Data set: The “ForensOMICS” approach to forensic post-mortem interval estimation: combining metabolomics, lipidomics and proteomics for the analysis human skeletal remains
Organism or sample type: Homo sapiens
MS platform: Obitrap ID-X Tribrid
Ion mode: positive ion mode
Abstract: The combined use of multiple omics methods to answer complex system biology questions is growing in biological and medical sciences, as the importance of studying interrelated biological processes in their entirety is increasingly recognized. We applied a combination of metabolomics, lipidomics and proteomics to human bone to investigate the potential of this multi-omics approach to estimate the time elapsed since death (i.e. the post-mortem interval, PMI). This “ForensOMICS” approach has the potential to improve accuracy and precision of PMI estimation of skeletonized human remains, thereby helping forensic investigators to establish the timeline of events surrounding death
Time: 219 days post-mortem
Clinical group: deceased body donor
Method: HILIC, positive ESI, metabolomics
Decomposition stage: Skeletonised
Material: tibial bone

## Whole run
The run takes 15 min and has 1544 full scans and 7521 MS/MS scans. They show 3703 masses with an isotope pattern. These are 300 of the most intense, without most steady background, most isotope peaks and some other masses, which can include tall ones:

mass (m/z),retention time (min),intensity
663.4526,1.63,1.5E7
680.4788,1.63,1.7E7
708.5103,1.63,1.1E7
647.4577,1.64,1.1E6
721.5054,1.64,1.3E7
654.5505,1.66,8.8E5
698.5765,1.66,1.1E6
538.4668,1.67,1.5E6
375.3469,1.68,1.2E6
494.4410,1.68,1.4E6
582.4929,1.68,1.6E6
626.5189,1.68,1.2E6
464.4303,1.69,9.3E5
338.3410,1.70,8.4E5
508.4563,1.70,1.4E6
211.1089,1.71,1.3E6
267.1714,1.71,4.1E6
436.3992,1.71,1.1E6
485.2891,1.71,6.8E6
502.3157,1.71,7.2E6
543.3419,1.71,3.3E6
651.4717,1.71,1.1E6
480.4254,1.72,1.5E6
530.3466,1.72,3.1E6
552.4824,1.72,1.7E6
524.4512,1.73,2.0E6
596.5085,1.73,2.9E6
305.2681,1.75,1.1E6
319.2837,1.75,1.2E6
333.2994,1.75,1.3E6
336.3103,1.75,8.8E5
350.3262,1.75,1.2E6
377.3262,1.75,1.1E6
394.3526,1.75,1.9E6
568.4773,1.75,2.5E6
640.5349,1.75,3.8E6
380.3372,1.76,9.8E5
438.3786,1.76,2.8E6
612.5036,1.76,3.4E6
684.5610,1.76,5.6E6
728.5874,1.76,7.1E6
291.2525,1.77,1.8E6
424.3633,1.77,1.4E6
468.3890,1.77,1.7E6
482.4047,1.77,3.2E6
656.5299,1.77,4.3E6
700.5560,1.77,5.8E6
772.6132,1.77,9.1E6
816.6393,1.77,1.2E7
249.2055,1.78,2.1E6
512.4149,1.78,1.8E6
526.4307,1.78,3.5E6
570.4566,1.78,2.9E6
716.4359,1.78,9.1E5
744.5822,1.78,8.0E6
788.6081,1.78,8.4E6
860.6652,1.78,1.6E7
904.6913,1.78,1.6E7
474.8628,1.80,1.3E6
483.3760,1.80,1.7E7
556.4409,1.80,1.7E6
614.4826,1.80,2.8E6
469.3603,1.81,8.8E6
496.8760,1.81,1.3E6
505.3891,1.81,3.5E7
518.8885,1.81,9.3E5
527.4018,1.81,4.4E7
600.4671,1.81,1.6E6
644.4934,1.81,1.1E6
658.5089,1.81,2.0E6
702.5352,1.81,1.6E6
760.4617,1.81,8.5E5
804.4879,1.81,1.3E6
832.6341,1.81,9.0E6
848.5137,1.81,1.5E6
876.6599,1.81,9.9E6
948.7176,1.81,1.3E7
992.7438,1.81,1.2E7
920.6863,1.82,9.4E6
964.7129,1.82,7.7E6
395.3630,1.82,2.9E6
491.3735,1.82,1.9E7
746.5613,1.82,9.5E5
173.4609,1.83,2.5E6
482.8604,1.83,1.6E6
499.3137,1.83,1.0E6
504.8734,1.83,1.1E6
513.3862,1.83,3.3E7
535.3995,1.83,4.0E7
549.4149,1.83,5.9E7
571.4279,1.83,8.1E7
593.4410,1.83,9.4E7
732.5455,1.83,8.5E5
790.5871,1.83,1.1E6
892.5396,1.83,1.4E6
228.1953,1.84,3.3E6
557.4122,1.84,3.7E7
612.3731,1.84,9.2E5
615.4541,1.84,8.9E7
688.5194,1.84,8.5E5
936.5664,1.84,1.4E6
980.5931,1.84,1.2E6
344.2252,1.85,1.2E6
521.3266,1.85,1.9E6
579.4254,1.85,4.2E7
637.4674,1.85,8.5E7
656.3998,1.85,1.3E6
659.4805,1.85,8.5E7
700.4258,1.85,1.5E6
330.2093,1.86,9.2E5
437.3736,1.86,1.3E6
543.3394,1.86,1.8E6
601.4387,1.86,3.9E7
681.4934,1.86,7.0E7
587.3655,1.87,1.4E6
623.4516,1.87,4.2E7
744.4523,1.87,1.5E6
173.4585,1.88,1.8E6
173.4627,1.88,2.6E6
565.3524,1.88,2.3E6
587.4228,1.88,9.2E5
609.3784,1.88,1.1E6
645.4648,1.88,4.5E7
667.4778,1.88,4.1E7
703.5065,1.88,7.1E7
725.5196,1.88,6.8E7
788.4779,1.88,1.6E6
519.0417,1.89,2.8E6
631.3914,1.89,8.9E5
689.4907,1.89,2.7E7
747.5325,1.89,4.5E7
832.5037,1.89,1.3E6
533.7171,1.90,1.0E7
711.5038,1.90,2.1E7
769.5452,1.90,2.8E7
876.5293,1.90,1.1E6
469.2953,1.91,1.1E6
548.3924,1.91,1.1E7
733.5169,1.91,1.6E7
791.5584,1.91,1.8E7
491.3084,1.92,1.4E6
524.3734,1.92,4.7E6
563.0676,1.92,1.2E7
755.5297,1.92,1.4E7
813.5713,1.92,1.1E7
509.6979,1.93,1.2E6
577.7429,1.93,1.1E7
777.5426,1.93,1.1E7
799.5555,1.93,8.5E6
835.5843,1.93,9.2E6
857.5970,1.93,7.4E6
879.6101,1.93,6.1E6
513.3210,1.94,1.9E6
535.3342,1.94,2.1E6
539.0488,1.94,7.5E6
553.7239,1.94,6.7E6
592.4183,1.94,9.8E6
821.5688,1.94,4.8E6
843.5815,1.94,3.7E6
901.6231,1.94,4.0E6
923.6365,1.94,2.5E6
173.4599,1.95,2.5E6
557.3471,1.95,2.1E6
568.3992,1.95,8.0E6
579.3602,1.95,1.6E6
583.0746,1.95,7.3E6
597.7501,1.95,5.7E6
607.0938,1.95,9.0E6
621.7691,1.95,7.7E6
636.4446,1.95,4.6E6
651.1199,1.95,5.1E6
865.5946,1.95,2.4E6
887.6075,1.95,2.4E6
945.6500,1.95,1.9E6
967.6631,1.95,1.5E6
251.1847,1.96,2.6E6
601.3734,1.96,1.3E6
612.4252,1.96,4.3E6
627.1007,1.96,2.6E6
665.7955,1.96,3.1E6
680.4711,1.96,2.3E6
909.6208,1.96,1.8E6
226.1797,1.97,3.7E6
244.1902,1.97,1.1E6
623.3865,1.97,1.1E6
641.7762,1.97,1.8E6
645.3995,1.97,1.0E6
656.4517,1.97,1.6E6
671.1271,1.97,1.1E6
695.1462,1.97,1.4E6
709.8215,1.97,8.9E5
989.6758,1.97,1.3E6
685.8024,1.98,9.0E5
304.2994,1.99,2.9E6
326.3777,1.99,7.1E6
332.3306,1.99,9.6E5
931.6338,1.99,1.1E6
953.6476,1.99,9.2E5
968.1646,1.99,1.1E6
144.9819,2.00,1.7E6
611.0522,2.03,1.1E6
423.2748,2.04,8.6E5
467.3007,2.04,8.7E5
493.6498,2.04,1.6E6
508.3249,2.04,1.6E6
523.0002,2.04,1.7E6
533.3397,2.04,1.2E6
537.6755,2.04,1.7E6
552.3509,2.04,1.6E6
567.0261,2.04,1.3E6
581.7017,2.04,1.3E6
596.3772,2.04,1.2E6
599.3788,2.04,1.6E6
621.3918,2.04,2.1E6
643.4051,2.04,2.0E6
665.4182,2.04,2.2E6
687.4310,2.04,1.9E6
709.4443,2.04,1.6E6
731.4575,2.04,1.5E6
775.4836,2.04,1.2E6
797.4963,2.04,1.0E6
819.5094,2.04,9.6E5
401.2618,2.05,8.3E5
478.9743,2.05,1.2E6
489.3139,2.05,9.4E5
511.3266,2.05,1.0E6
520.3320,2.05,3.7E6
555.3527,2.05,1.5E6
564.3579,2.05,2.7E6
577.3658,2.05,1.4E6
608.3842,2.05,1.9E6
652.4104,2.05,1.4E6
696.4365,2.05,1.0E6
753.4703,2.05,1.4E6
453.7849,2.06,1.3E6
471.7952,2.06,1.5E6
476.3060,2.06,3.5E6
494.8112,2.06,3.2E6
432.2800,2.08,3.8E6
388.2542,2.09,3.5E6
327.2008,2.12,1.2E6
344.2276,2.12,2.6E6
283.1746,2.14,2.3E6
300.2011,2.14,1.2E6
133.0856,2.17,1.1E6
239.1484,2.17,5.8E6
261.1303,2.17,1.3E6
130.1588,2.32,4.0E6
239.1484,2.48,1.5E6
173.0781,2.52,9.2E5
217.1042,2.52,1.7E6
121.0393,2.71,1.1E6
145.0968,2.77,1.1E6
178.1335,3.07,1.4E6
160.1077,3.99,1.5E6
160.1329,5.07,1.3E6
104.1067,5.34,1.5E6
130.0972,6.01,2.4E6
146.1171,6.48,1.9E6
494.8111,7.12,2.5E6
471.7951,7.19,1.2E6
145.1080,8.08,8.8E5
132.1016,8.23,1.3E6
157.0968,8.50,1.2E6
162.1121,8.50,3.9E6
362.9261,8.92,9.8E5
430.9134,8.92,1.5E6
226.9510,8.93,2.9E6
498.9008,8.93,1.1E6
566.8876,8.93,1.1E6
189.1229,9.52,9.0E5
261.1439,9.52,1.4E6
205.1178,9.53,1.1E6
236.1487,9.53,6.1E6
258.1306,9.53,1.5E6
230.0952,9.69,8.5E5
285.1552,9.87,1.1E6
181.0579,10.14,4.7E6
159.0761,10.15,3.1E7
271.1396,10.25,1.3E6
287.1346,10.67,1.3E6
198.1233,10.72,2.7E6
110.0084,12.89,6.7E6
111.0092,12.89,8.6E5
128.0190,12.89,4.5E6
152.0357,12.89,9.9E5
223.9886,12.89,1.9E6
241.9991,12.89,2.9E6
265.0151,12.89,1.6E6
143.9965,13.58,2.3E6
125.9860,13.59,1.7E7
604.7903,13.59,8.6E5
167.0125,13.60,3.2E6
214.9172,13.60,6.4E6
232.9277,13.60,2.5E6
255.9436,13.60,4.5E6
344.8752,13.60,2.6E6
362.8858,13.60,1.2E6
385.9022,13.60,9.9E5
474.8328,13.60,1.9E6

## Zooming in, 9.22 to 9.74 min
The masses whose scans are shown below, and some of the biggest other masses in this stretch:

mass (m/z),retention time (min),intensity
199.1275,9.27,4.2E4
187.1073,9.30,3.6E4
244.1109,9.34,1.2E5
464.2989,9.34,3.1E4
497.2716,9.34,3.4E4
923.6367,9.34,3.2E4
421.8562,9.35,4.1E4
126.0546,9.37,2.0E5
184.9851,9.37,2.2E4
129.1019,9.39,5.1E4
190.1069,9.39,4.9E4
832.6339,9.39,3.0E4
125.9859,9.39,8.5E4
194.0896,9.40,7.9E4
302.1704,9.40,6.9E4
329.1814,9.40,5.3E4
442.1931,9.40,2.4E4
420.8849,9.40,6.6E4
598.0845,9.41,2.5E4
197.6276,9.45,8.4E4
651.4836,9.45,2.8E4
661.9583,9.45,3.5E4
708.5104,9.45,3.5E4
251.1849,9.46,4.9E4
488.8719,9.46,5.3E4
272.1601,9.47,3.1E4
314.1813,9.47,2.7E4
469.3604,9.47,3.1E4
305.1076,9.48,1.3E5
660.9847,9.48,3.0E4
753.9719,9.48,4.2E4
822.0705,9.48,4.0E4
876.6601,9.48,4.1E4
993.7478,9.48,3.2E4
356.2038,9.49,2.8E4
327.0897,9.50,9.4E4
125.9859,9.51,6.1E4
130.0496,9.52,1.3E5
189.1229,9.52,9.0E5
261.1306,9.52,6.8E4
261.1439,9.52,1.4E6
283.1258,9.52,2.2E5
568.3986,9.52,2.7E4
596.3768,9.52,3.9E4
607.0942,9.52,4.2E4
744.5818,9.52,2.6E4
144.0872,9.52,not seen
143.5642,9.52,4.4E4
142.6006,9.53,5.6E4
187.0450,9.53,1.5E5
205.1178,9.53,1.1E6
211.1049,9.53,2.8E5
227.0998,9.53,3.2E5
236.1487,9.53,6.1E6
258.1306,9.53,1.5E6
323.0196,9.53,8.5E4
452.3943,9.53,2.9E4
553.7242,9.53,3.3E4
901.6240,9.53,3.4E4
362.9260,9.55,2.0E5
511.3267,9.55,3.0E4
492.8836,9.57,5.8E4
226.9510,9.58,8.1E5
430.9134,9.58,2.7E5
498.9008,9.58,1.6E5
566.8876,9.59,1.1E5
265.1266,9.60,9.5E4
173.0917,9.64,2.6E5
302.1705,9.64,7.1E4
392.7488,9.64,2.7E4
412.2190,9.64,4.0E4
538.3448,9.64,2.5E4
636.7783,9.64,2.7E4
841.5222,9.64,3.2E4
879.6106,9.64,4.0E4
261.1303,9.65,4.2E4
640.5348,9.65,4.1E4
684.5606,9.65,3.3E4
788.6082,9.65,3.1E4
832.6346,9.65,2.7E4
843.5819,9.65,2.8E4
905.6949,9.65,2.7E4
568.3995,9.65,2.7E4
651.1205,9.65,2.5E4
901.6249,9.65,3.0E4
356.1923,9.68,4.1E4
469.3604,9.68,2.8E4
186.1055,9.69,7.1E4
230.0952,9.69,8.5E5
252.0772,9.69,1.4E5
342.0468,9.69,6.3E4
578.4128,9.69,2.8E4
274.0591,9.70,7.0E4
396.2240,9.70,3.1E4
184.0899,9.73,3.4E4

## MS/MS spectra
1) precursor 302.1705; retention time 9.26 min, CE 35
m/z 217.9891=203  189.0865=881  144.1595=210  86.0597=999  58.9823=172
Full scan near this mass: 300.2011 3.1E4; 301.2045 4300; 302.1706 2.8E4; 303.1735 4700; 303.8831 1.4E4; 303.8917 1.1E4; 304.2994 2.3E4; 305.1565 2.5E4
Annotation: Composition C13H24N3O5+; not identified further.
Structure candidates for C13H23N3O5 [M+H]+, most likely first: CCC(C)C(N)C(=O)N1CC(O)CC1C(=O)NCC(=O)O (in silico): 11%; other: 89%
Peaks: 86.0597 C4H8NO+; 189.0865 C7H13N2O4+ (C6H11NO lost)

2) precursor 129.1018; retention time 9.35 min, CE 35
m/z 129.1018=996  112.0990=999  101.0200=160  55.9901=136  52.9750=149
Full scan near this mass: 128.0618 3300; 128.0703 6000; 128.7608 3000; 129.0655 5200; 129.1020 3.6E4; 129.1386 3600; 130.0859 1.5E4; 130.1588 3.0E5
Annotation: Likely formula C6H12N2O ([M+H]+, ion C6H13N2O+).

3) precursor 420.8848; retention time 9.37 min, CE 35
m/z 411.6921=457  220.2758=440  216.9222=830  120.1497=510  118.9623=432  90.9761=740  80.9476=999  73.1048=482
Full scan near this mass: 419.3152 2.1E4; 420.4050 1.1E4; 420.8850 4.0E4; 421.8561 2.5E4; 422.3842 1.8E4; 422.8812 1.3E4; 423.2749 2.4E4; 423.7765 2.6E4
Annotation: Likely inorganic or metal-containing ion.

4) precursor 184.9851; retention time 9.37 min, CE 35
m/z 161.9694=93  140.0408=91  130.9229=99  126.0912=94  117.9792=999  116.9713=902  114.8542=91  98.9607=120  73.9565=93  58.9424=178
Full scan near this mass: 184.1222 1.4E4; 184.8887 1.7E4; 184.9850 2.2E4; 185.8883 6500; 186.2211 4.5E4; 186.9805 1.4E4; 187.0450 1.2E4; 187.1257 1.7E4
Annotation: Likely inorganic or metal-containing ion.

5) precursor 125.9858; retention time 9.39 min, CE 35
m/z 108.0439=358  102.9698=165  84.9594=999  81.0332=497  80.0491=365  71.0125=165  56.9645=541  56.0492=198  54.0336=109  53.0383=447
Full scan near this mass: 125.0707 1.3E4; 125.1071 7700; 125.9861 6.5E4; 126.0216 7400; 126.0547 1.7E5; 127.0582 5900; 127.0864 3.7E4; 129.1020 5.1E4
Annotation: No confident match or formula. The spectrum may be mixed.

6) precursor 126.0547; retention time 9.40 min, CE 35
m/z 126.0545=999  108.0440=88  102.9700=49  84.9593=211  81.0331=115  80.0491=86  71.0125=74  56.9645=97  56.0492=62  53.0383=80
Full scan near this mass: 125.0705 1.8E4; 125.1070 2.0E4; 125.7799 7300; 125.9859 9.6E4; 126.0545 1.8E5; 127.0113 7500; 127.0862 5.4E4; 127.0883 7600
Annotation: Likely formula C6H7NO2 ([M+H]+, ion C6H8NO2+).
Structure candidates for C6H7NO2 [M+H]+, most likely first: 7-methyl-4H-1,4-oxazepin-5-one, CC1=CC(=O)NC=CO1: 9%; 2-methyl-4H-1,4-oxazepin-5-one, CC1=CNC(=O)C=CO1: 6%; Cc1occc(=O)c1N (in silico): 4%; 2-methyl-1,4-oxazepin-6-ol, CC1=CN=CC(O)=CO1: 3%; Cc1c(N)occc1=O (in silico): 3%; other: 75%
Peaks: 53.0383 C4H5+ (C2H3NO2 lost); 56.0492 C3H6N+ (C3H2O2 lost); 71.0125 C3H3O2+ (C3H5N lost); 80.0491 C5H6N+ (CH2O2 lost); 81.0331 C5H5O+ (CH3NO lost); 108.0440 C6H6NO+ (H2O lost); 126.0545 precursor

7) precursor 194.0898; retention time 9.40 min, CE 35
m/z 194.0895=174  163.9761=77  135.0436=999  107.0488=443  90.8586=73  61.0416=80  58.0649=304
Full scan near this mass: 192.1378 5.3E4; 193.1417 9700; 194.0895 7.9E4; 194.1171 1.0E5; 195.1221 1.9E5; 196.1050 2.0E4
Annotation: Best ion formula, uncertain: C7H13N3NaO2+. The spectrum may be mixed.

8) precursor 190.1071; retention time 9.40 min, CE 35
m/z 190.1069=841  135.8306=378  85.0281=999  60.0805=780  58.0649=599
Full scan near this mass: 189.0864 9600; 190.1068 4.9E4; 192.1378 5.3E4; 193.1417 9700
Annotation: Composition C8H16NO4+; not identified further.
Peaks: 58.0649 C3H8N+ (C5H8O4 lost); 60.0805 C3H10N+ (C5H6O4 lost); 85.0281 C4H5O2+ (C4H11NO2 lost); 190.1069 precursor

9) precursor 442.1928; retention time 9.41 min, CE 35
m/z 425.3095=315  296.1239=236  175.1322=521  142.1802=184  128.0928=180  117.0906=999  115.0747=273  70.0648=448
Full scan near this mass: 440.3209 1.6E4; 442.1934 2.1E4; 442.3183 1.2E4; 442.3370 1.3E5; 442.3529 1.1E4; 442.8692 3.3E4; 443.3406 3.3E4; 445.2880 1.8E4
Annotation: Likely formula C18H27N5O8 ([M+H]+, ion C18H28N5O8+). The spectrum may be mixed.
Structure candidates for C18H27N5O8 [M+H]+, most likely first: NC(=O)CCC(NC(=O)C1CCCN1C(=O)C(CO)NC(=O)C1CCC(=O)N1)C(=O)O (in silico): 13%; other: 87%
Peaks: 70.0648 C4H8N+; 115.0747 C6H11O2+; 117.0906 C6H13O2+; 175.1322 C9H19O3+; 296.1239 C13H18N3O5+ (C5H10N2O3 lost)

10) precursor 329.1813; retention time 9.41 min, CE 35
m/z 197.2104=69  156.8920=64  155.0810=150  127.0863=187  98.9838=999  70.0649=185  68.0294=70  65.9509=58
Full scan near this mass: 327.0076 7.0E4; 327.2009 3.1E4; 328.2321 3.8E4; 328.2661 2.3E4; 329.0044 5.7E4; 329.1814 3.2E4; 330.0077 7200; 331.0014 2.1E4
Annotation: Composition C14H25N4O5+; not identified further. This scan alone may not settle the call. Some main peaks are unassigned, so the spectrum may be mixed. The spectrum may be mixed.

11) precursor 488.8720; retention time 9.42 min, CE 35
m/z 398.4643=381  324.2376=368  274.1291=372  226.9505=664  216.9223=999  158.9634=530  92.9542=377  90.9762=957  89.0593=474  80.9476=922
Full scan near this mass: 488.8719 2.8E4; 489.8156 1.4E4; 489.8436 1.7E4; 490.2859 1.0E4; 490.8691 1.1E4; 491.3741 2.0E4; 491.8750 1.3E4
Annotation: Likely inorganic or metal-containing ion. This scan alone may not settle the call.

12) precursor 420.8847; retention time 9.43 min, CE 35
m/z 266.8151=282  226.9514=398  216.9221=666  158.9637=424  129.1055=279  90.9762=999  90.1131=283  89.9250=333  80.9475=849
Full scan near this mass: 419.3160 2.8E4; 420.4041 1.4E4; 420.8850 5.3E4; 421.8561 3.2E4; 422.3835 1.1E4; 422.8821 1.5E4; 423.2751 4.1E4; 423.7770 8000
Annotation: Likely inorganic or metal-containing ion.

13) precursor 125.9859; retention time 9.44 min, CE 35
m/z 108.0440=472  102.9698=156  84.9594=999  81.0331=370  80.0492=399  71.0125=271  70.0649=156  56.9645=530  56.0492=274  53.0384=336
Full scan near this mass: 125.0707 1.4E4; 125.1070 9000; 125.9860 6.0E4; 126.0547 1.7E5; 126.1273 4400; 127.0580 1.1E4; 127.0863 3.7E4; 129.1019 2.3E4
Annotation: Unknown. The spectrum may be mixed.

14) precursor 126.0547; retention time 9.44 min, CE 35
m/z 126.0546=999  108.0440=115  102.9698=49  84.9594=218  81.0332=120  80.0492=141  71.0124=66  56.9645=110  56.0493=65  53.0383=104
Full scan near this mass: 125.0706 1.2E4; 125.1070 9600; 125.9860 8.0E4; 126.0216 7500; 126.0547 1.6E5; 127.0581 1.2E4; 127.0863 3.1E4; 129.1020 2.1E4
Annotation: Likely formula C6H7NO2 ([M+H]+, ion C6H8NO2+).
Structure candidates for C6H7NO2 [M+H]+, most likely first: 2-methyl-4H-1,4-oxazepin-5-one, CC1=CNC(=O)C=CO1: 5%; 5-hydroxy-2-methyl-3H-pyridin-4-one, CC1=NC=C(O)C(=O)C1: 4%; 5-hydroxy-6-methyl-3H-pyridin-4-one, CC1=C(O)C(=O)CC=N1: 3%; other: 88%
Peaks: 53.0383 C4H5+ (C2H3NO2 lost); 56.0493 C3H6N+ (C3H2O2 lost); 71.0124 C3H3O2+ (C3H5N lost); 80.0492 C5H6N+ (CH2O2 lost); 81.0332 C5H5O+ (CH3NO lost); 108.0440 C6H6NO+ (H2O lost); 126.0546 precursor

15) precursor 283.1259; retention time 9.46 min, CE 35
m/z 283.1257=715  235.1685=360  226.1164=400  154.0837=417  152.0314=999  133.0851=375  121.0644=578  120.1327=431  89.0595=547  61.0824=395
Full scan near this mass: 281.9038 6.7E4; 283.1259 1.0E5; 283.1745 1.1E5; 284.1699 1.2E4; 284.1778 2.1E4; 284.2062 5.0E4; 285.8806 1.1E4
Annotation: Best ion formula, uncertain: C11H20N2NaO5+. The spectrum may be mixed.
Structure candidates for C11H20N2O5 [M+Na]+, most likely first: gamma-Glutamylleucine, CC(C)CC(NC(=O)CCC(N)C(=O)O)C(=O)O: 6%; CCOC(=O)CCCNC(=O)CCC(N)C(=O)O (in silico): 5%; Glu-Leu, CC(C)CC(NC(=O)C(N)CCC(=O)O)C(=O)O: 4%; other: 85%
Peaks: 89.0595 C4H9O2+ (C7H11N2NaO3 lost); 121.0644 C8H9O+; 133.0851 C6H13O3+ (C5H7N2NaO2 lost); 152.0314 C5H7NNaO3+ (C6H13NO2 lost); 154.0837 C6H13NNaO2+ (C5H7NO3 lost); 283.1257 precursor

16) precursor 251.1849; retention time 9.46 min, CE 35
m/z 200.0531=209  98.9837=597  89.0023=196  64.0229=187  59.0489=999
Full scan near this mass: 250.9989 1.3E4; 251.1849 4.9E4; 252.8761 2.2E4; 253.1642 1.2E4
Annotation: Best ion formula, uncertain: C12H27O5+.

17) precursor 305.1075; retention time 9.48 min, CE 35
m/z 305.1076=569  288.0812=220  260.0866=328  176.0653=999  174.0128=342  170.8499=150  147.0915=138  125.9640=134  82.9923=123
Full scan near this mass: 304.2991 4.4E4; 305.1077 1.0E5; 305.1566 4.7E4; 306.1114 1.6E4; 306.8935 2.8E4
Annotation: Losses from the precursor: NH3 to 288.0812, CH3NO to 260.0866, C5H7NO3 to 176.0653. Formula candidates: C12H22N2O3PS+, score 0.76. If right, neutral C12H21N2O3PS, [M+H]+. Assuming C12H22N2O3PS+: fragments: 288.0812 C12H19NO3PS+, 147.0915 C9H11N2+.

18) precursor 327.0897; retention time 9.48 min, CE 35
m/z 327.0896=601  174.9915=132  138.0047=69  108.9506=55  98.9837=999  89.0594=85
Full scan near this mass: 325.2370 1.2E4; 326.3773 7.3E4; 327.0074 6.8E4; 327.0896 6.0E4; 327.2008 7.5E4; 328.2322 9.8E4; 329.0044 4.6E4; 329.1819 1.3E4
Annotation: Formula candidates: C12H21N2NaO3PS+, score 0.37. The spectrum may be mixed.

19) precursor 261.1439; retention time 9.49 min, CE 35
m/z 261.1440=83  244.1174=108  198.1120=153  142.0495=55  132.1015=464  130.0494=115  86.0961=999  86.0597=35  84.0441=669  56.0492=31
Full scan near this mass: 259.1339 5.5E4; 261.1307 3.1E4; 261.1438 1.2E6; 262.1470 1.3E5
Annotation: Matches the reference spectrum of gamma-Glutamylleucine. Formula C11H20N2O5, ion [M+H]+, structure CC(C)CC(N=C(O)CCC(N)C(=O)O)C(=O)O. No standard was run, so an isomer is possible.
Peaks: 56.0492 C3H6N+; 84.0441 C4H6NO+ (C7H15NO4 lost); 86.0597 C4H8NO+ (C7H13NO4 lost); 86.0961 C5H12N+ (C6H9NO5 lost); 130.0494 C5H8NO3+ (C6H13NO2 lost); 132.1015 C6H14NO2+ (C5H7NO3 lost); 142.0495 C6H8NO3+ (C5H13NO2 lost); 198.1120 C10H16NO3+ (CH5NO2 lost); 244.1174 C11H18NO5+ (NH3 lost); 261.1440 precursor

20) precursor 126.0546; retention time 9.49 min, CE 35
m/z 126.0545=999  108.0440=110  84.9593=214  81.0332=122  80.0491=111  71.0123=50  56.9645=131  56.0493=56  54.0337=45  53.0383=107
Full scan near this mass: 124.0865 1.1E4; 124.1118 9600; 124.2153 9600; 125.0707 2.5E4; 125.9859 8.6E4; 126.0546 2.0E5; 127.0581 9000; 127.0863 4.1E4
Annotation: Likely formula C6H7NO2 ([M+H]+, ion C6H8NO2+).
Structure candidates for C6H7NO2 [M+H]+, most likely first: 7-methyl-4H-1,4-oxazepin-5-one, CC1=CC(=O)NC=CO1: 9%; 2-methyl-4H-1,4-oxazepin-5-one, CC1=CNC(=O)C=CO1: 6%; Cc1occc(=O)c1N (in silico): 4%; 2-methyl-1,4-oxazepin-6-ol, CC1=CN=CC(O)=CO1: 3%; Cc1c(N)occc1=O (in silico): 3%; other: 75%
Peaks: 53.0383 C4H5+ (C2H3NO2 lost); 54.0337 C3H4N+ (C3H4O2 lost); 56.0493 C3H6N+ (C3H2O2 lost); 71.0123 C3H3O2+ (C3H5N lost); 80.0491 C5H6N+ (CH2O2 lost); 81.0332 C5H5O+ (CH3NO lost); 108.0440 C6H6NO+ (H2O lost); 126.0545 precursor

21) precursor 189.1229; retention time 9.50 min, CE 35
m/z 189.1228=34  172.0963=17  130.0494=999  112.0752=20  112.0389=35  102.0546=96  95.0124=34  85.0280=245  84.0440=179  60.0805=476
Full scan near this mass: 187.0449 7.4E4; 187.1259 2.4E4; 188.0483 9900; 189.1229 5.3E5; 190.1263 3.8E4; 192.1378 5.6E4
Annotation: Composition C8H17N2O3+; not identified further.
Peaks: 60.0805 C3H10N+ (C5H7NO3 lost); 84.0440 C4H6NO+ (C4H11NO2 lost); 85.0280 C4H5O2+ (C4H12N2O lost); 102.0546 C4H8NO2+ (C4H9NO lost); 130.0494 C5H8NO3+ (C3H9N lost); 189.1228 precursor

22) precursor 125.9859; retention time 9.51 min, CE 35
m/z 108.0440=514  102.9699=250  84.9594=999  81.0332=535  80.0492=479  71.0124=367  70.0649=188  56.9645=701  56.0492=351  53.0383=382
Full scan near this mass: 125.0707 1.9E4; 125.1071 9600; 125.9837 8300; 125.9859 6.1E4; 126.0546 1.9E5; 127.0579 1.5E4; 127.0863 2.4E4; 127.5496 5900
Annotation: Unknown. The spectrum may be mixed.

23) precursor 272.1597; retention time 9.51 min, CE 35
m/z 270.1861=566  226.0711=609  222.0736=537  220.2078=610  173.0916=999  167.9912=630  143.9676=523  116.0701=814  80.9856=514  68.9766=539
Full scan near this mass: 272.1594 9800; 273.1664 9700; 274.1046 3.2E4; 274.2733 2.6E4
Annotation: Best ion formula, uncertain: C12H22N3O4+. This scan alone may not settle the call. Some main peaks are unassigned, so the spectrum may be mixed.

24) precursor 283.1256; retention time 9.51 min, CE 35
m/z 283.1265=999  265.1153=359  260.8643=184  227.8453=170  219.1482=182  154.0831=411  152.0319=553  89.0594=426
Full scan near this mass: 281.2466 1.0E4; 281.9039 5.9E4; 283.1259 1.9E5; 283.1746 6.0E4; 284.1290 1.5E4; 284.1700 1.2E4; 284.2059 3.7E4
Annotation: Elutes with scan 19, and together they fit one molecule, C11H20N2O5, as [M+H]+ there and [M+Na]+ here. [M+Na]+ of C11H20N2O5; a weak lead is gamma-Glutamylleucine, CC(C)CC(NC(=O)CCC(N)C(=O)O)C(=O)O or something close to it. Likely class: Carboxylic acids and derivatives.
Structure candidates for C11H20N2O5 [M+Na]+, most likely first: gamma-Glutamylleucine, CC(C)CC(NC(=O)CCC(N)C(=O)O)C(=O)O: 18%; 2-[[(4S)-4-amino-4-carboxybutanoyl]amino]hexanoic acid, CCCCC(NC(=O)CCC(N)C(=O)O)C(=O)O: 5%; gamma-Glu-Ile, CCC(C)C(NC(=O)CCC(N)C(=O)O)C(=O)O: 3%; other: 74%
Peaks: 89.0594 C4H9O2+ (C7H11N2NaO3 lost); 152.0319 C5H7NNaO3+ (C6H13NO2 lost); 154.0831 C6H13NNaO2+ (C5H7NO3 lost); 265.1153 C11H18N2NaO4+ (H2O lost); 283.1265 precursor

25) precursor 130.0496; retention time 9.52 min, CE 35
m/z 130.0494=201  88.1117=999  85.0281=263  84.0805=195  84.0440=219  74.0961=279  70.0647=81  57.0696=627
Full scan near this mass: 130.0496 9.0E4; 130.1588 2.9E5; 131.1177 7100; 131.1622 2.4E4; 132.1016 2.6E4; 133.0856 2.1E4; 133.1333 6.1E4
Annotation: Elutes with scan 19, whose fragments include this mass, so it may be a piece broken off in the ion source. Going by this scan only: Likely formula C5H7NO3 ([M+H]+, ion C5H8NO3+). The spectrum may be mixed.

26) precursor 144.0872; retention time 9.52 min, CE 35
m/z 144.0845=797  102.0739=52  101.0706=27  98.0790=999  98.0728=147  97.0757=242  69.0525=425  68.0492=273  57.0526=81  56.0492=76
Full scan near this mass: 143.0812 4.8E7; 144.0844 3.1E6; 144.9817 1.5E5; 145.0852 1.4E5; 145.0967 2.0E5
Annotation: Not annotated.

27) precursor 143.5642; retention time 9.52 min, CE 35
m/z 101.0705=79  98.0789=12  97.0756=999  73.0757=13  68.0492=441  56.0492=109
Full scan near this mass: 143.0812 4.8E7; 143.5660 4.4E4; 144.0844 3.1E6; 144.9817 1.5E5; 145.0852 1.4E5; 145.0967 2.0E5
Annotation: No annotation. The spectrum may be mixed.

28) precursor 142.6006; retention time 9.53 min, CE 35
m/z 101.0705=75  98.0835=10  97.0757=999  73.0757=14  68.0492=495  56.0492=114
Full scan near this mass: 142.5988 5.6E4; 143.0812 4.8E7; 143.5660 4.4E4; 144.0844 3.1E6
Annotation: Not annotated. The spectrum may be mixed.

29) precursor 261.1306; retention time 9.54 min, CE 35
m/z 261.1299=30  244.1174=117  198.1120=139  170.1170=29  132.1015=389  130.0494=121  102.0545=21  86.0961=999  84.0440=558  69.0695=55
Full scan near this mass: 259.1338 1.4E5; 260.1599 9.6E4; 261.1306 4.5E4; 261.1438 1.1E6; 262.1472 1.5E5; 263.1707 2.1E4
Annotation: Unassigned. The spectrum may be mixed.

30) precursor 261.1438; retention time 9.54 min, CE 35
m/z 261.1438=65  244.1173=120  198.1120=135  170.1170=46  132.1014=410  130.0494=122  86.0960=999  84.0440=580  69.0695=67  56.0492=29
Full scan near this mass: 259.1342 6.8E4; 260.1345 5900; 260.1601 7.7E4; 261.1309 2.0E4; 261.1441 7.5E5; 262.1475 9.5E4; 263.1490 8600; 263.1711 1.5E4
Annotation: Neutral formula C11H20N2O5 ([M+H]+); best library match gamma-Glutamylleucine, SMILES OC(=O)C(CC(C)C)N=C(O)CCC(N)C(=O)O. Regioisomers cannot be ruled out by MS2.
Peaks: 56.0492 C3H6N+; 84.0440 C4H6NO+ (C7H15NO4 lost); 86.0960 C5H12N+ (C6H9NO5 lost); 130.0494 C5H8NO3+ (C6H13NO2 lost); 132.1014 C6H14NO2+ (C5H7NO3 lost); 170.1170 C9H16NO2+ (C2H5NO3 lost); 198.1120 C10H16NO3+ (CH5NO2 lost); 244.1173 C11H18NO5+ (NH3 lost); 261.1438 precursor

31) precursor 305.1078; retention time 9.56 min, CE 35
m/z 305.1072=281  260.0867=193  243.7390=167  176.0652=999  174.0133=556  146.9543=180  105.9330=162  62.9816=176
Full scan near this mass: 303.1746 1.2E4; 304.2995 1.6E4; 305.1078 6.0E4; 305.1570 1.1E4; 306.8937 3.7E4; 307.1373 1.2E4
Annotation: Losses from the precursor: CH3NO to 260.0867, C5H7NO3 to 176.0652. Formula candidates: C12H22N2O3PS+, score 0.40.

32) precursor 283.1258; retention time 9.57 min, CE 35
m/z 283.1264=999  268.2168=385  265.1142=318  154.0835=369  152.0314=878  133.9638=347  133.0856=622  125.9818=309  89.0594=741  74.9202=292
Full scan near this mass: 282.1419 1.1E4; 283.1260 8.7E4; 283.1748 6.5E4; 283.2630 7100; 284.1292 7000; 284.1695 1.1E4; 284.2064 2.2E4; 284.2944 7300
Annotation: Appears at about the same time as scan 19, and the two masses fit one molecule, C11H20N2O5, as [M+H]+ there and [M+Na]+ here. [M+Na]+ of C11H20N2O5; a weak lead is gamma-Glutamylleucine, CC(C)CC(NC(=O)CCC(N)C(=O)O)C(=O)O or something close to it.
Structure candidates for C11H20N2O5 [M+Na]+, most likely first: gamma-Glutamylleucine, CC(C)CC(NC(=O)CCC(N)C(=O)O)C(=O)O: 18%; 2-[[(4S)-4-amino-4-carboxybutanoyl]amino]hexanoic acid, CCCCC(NC(=O)CCC(N)C(=O)O)C(=O)O: 5%; gamma-Glu-Ile, CCC(C)C(NC(=O)CCC(N)C(=O)O)C(=O)O: 3%; other: 74%
Peaks: 89.0594 C4H9O2+ (C7H11N2NaO3 lost); 125.9818 C4NO4+; 133.0856 C6H13O3+ (C5H7N2NaO2 lost); 152.0314 C5H7NNaO3+ (C6H13NO2 lost); 154.0835 C6H13NNaO2+ (C5H7NO3 lost); 265.1142 C11H18N2NaO4+ (H2O lost); 283.1264 precursor

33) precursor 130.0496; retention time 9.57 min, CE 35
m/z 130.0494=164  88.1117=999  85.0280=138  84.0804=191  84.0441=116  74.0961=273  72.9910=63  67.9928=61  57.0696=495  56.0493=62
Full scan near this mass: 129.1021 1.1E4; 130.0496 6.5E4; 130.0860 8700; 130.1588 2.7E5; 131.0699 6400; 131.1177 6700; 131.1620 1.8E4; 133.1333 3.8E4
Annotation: Appears at about the same time as scan 19, which has this ion among its fragments, so it may be a piece formed before the scan. Without that clue: Likely formula C5H7NO3 ([M+H]+, ion C5H8NO3+). The spectrum may be mixed.

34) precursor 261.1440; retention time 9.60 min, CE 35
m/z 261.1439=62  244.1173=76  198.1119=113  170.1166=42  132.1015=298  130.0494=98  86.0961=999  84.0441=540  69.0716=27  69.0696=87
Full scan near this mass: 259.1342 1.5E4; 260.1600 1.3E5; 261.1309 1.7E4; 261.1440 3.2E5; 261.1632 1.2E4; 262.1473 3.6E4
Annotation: Neutral formula C11H20N2O5 ([M+H]+); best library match gamma-Glutamylleucine, SMILES CC(C)CC(N=C(O)CCC(N)C(=O)O)C(=O)O. Stereochemistry is not determined.
Peaks: 84.0441 C4H6NO+ (C7H15NO4 lost); 86.0961 C5H12N+ (C6H9NO5 lost); 130.0494 C5H8NO3+ (C6H13NO2 lost); 132.1015 C6H14NO2+ (C5H7NO3 lost); 170.1166 C9H16NO2+ (C2H5NO3 lost); 198.1119 C10H16NO3+ (CH5NO2 lost); 244.1173 C11H18NO5+ (NH3 lost); 261.1439 precursor

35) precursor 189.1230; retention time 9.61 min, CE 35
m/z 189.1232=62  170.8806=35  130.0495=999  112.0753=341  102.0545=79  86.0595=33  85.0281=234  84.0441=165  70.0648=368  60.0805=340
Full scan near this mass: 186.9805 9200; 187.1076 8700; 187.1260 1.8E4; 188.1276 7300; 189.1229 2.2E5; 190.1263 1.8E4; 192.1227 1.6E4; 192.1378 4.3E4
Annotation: Composition C8H17N2O3+; not identified further.
Peaks: 60.0805 C3H10N+ (C5H7NO3 lost); 70.0648 C4H8N+ (C4H9NO3 lost); 84.0441 C4H6NO+ (C4H11NO2 lost); 85.0281 C4H5O2+ (C4H12N2O lost); 102.0545 C4H8NO2+ (C4H9NO lost); 112.0753 C6H10NO+ (C2H7NO2 lost); 130.0495 C5H8NO3+ (C3H9N lost); 189.1232 precursor

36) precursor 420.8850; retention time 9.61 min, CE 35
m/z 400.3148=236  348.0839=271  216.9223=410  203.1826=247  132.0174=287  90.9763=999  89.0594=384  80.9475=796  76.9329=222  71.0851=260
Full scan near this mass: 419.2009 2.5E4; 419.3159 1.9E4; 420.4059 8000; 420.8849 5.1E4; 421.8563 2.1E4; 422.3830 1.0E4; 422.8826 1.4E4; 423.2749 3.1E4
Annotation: Likely inorganic or metal-containing ion. This scan alone may not settle the call.

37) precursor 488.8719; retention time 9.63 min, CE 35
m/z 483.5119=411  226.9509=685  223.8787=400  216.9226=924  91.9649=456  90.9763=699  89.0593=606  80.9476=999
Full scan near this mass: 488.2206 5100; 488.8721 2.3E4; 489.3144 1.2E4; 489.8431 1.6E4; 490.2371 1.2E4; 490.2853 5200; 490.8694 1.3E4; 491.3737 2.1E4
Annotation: Likely inorganic or metal-containing ion.

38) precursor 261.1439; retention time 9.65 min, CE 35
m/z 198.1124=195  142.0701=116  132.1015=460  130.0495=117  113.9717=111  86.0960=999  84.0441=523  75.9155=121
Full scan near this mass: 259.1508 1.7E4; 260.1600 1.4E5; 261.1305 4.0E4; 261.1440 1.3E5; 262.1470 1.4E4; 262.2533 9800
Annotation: Neutral formula C11H20N2O5 ([M+H]+); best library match gamma-Glutamylleucine, SMILES CC(C)CC(N=C(O)CCC(N)C(=O)O)C(=O)O. Isomers are not excluded.
Peaks: 84.0441 C4H6NO+ (C7H15NO4 lost); 86.0960 C5H12N+ (C6H9NO5 lost); 130.0495 C5H8NO3+ (C6H13NO2 lost); 132.1015 C6H14NO2+ (C5H7NO3 lost); 198.1124 C10H16NO3+ (CH5NO2 lost)

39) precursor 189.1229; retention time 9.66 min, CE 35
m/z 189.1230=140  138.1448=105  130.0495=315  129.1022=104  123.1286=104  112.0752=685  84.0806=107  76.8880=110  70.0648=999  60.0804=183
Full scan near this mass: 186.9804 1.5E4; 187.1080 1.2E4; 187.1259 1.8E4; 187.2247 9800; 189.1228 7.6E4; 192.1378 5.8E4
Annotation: Composition C8H17N2O3+; not identified further.
Peaks: 60.0804 C3H10N+ (C5H7NO3 lost); 70.0648 C4H8N+ (C4H9NO3 lost); 84.0806 C5H10N+ (C3H7NO3 lost); 112.0752 C6H10NO+ (C2H7NO2 lost); 129.1022 C6H13N2O+ (C2H4O2 lost); 130.0495 C5H8NO3+ (C3H9N lost); 189.1230 precursor

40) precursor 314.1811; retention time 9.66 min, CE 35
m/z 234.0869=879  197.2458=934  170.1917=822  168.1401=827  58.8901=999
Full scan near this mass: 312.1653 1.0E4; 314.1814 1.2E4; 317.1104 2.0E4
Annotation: Composition C13H24N5O4+; not identified further. This scan alone may not settle the call. Some main peaks are unassigned, so the spectrum may be mixed.

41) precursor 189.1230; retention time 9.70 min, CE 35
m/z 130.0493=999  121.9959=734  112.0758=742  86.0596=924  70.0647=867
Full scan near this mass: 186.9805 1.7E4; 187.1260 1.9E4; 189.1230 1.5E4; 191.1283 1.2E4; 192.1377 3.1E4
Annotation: Likely formula C8H16N2O3 ([M+H]+, ion C8H17N2O3+).
Structure candidates for C8H16N2O3 [M+H]+, most likely first: CC(=O)NCCCC(N)CC(=O)O: 15%; 6-amino-1,2,3,5,6,7,8,8a-octahydroindolizine-1,7,8-triol, NC1CN2CCC(O)C2C(O)C1O: 6%; other: 79%
Peaks: 70.0647 C4H8N+ (C4H9NO3 lost); 86.0596 C4H8NO+ (C4H9NO2 lost); 112.0758 C6H10NO+ (C2H7NO2 lost); 130.0493 C5H8NO3+ (C3H9N lost)

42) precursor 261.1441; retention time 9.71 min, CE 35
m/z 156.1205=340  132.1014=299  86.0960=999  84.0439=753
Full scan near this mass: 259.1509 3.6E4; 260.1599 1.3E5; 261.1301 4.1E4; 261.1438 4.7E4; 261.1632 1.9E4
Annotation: [M+H]+ of C11H20N2O5; a weak lead is gamma-Glutamylleucine, CC(C)CC(NC(=O)CCC(N)C(=O)O)C(=O)O or something close to it. Likely class: Carboxylic acids and derivatives. The spectrum may be mixed.
Peaks: 84.0439 C4H6NO+ (C7H15NO4 lost); 86.0960 C5H12N+ (C6H9NO5 lost); 132.1014 C6H14NO2+ (C5H7NO3 lost)

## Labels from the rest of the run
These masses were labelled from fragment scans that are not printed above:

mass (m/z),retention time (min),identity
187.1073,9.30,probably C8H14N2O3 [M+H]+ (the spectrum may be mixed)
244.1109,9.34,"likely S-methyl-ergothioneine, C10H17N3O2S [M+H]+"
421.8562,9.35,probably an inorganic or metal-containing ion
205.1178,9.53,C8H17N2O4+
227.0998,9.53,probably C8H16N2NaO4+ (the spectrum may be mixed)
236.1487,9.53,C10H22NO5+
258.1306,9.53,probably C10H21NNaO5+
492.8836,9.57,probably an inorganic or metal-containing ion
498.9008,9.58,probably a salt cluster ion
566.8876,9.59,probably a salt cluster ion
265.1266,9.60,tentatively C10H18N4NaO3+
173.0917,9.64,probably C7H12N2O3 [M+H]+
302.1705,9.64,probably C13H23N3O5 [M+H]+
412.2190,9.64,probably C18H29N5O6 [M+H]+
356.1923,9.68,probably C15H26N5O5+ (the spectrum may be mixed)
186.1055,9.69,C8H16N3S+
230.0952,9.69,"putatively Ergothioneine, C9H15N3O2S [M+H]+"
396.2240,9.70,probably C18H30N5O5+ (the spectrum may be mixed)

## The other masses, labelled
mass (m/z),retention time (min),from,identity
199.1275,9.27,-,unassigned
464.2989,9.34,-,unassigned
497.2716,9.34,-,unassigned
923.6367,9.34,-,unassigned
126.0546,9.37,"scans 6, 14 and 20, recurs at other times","probably C6H7NO2 [M+H]+ (perhaps background, or a peak's tail)"
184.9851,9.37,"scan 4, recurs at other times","probably an inorganic or metal-containing ion (perhaps background, or a peak's tail)"
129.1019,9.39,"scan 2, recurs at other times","probably C6H12N2O [M+H]+ (perhaps background, or a peak's tail)"
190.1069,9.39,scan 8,C8H16NO4+
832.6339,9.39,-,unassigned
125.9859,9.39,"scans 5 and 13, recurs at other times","unassigned (perhaps background, or a peak's tail)"
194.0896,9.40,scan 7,tentatively C7H13N3NaO2+ (the spectrum may be mixed)
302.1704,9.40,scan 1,C13H24N3O5+
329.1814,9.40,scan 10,probably C14H25N4O5+ (the spectrum may be mixed)
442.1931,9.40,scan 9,probably C18H27N5O8 [M+H]+ (the spectrum may be mixed)
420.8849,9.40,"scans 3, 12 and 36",probably an inorganic or metal-containing ion
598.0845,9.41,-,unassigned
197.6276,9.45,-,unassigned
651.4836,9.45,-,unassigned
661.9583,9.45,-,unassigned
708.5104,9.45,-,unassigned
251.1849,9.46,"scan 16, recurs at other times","tentatively C12H27O5+ (perhaps background, or a peak's tail)"
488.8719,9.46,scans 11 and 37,probably an inorganic or metal-containing ion
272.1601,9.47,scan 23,tentatively C12H22N3O4+ (the spectrum may be mixed)
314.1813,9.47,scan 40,probably C13H24N5O4+ (the spectrum may be mixed)
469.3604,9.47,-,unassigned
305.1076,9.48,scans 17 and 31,unassigned
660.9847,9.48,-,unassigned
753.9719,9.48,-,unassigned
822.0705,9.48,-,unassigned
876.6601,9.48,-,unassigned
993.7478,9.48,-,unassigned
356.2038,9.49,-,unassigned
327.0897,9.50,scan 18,unassigned
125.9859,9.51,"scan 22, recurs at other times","unassigned (perhaps background, or a peak's tail)"
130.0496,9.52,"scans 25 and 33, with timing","C5H8NO3+, probably an in-source fragment of the molecule that gives 261.1439 (putatively gamma-Glutamylleucine or an isomer)"
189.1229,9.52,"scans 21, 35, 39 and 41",probably C8H16N2O3 [M+H]+
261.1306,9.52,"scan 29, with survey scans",probably an isotope peak of 258.1306
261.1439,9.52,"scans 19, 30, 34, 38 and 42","putatively gamma-Glutamylleucine or an isomer, C11H20N2O5 [M+H]+"
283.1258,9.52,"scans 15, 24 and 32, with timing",probably [M+Na]+ of the molecule that gives 261.1439 (putatively gamma-Glutamylleucine or an isomer)
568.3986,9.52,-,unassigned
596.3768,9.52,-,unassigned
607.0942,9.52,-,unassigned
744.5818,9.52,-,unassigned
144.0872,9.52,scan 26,unassigned
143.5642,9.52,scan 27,unassigned
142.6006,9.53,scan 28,unassigned
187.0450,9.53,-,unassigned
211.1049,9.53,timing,probably [M+Na]+ of the molecule that gives 189.1229 (C8H16N2O3)
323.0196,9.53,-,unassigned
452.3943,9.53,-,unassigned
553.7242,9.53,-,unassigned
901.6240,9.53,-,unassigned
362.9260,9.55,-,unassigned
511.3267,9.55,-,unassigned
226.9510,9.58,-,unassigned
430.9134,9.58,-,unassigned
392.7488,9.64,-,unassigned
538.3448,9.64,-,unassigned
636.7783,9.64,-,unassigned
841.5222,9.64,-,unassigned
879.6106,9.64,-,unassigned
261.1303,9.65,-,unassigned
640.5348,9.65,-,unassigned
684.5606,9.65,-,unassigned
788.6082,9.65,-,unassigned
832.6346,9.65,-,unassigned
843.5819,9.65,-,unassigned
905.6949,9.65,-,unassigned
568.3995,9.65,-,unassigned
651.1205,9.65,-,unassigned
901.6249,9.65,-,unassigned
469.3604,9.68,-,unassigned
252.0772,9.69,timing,probably [M+Na]+ of the molecule that gives 230.0952 (putatively Ergothioneine)
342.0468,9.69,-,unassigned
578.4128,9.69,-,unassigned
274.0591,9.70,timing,probably [M+2Na-H]+ of the molecule that gives 230.0952 (putatively Ergothioneine)
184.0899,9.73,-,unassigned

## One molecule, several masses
- At 9.52 min, 3 masses probably come from one molecule, putatively gamma-Glutamylleucine or an isomer (C11H20N2O5): 261.1439 [M+H]+, 283.1258 [M+Na]+ and 130.0496 fragment.
- At 9.52 min, 2 masses probably come from one molecule, C8H16N2O3: 189.1229 [M+H]+ and 211.1049 [M+Na]+.
- At 9.69 min, 3 masses probably come from one molecule, putatively Ergothioneine (C9H15N3O2S): 230.0952 [M+H]+, 252.0772 [M+Na]+ and 274.0591 [M+2Na-H]+.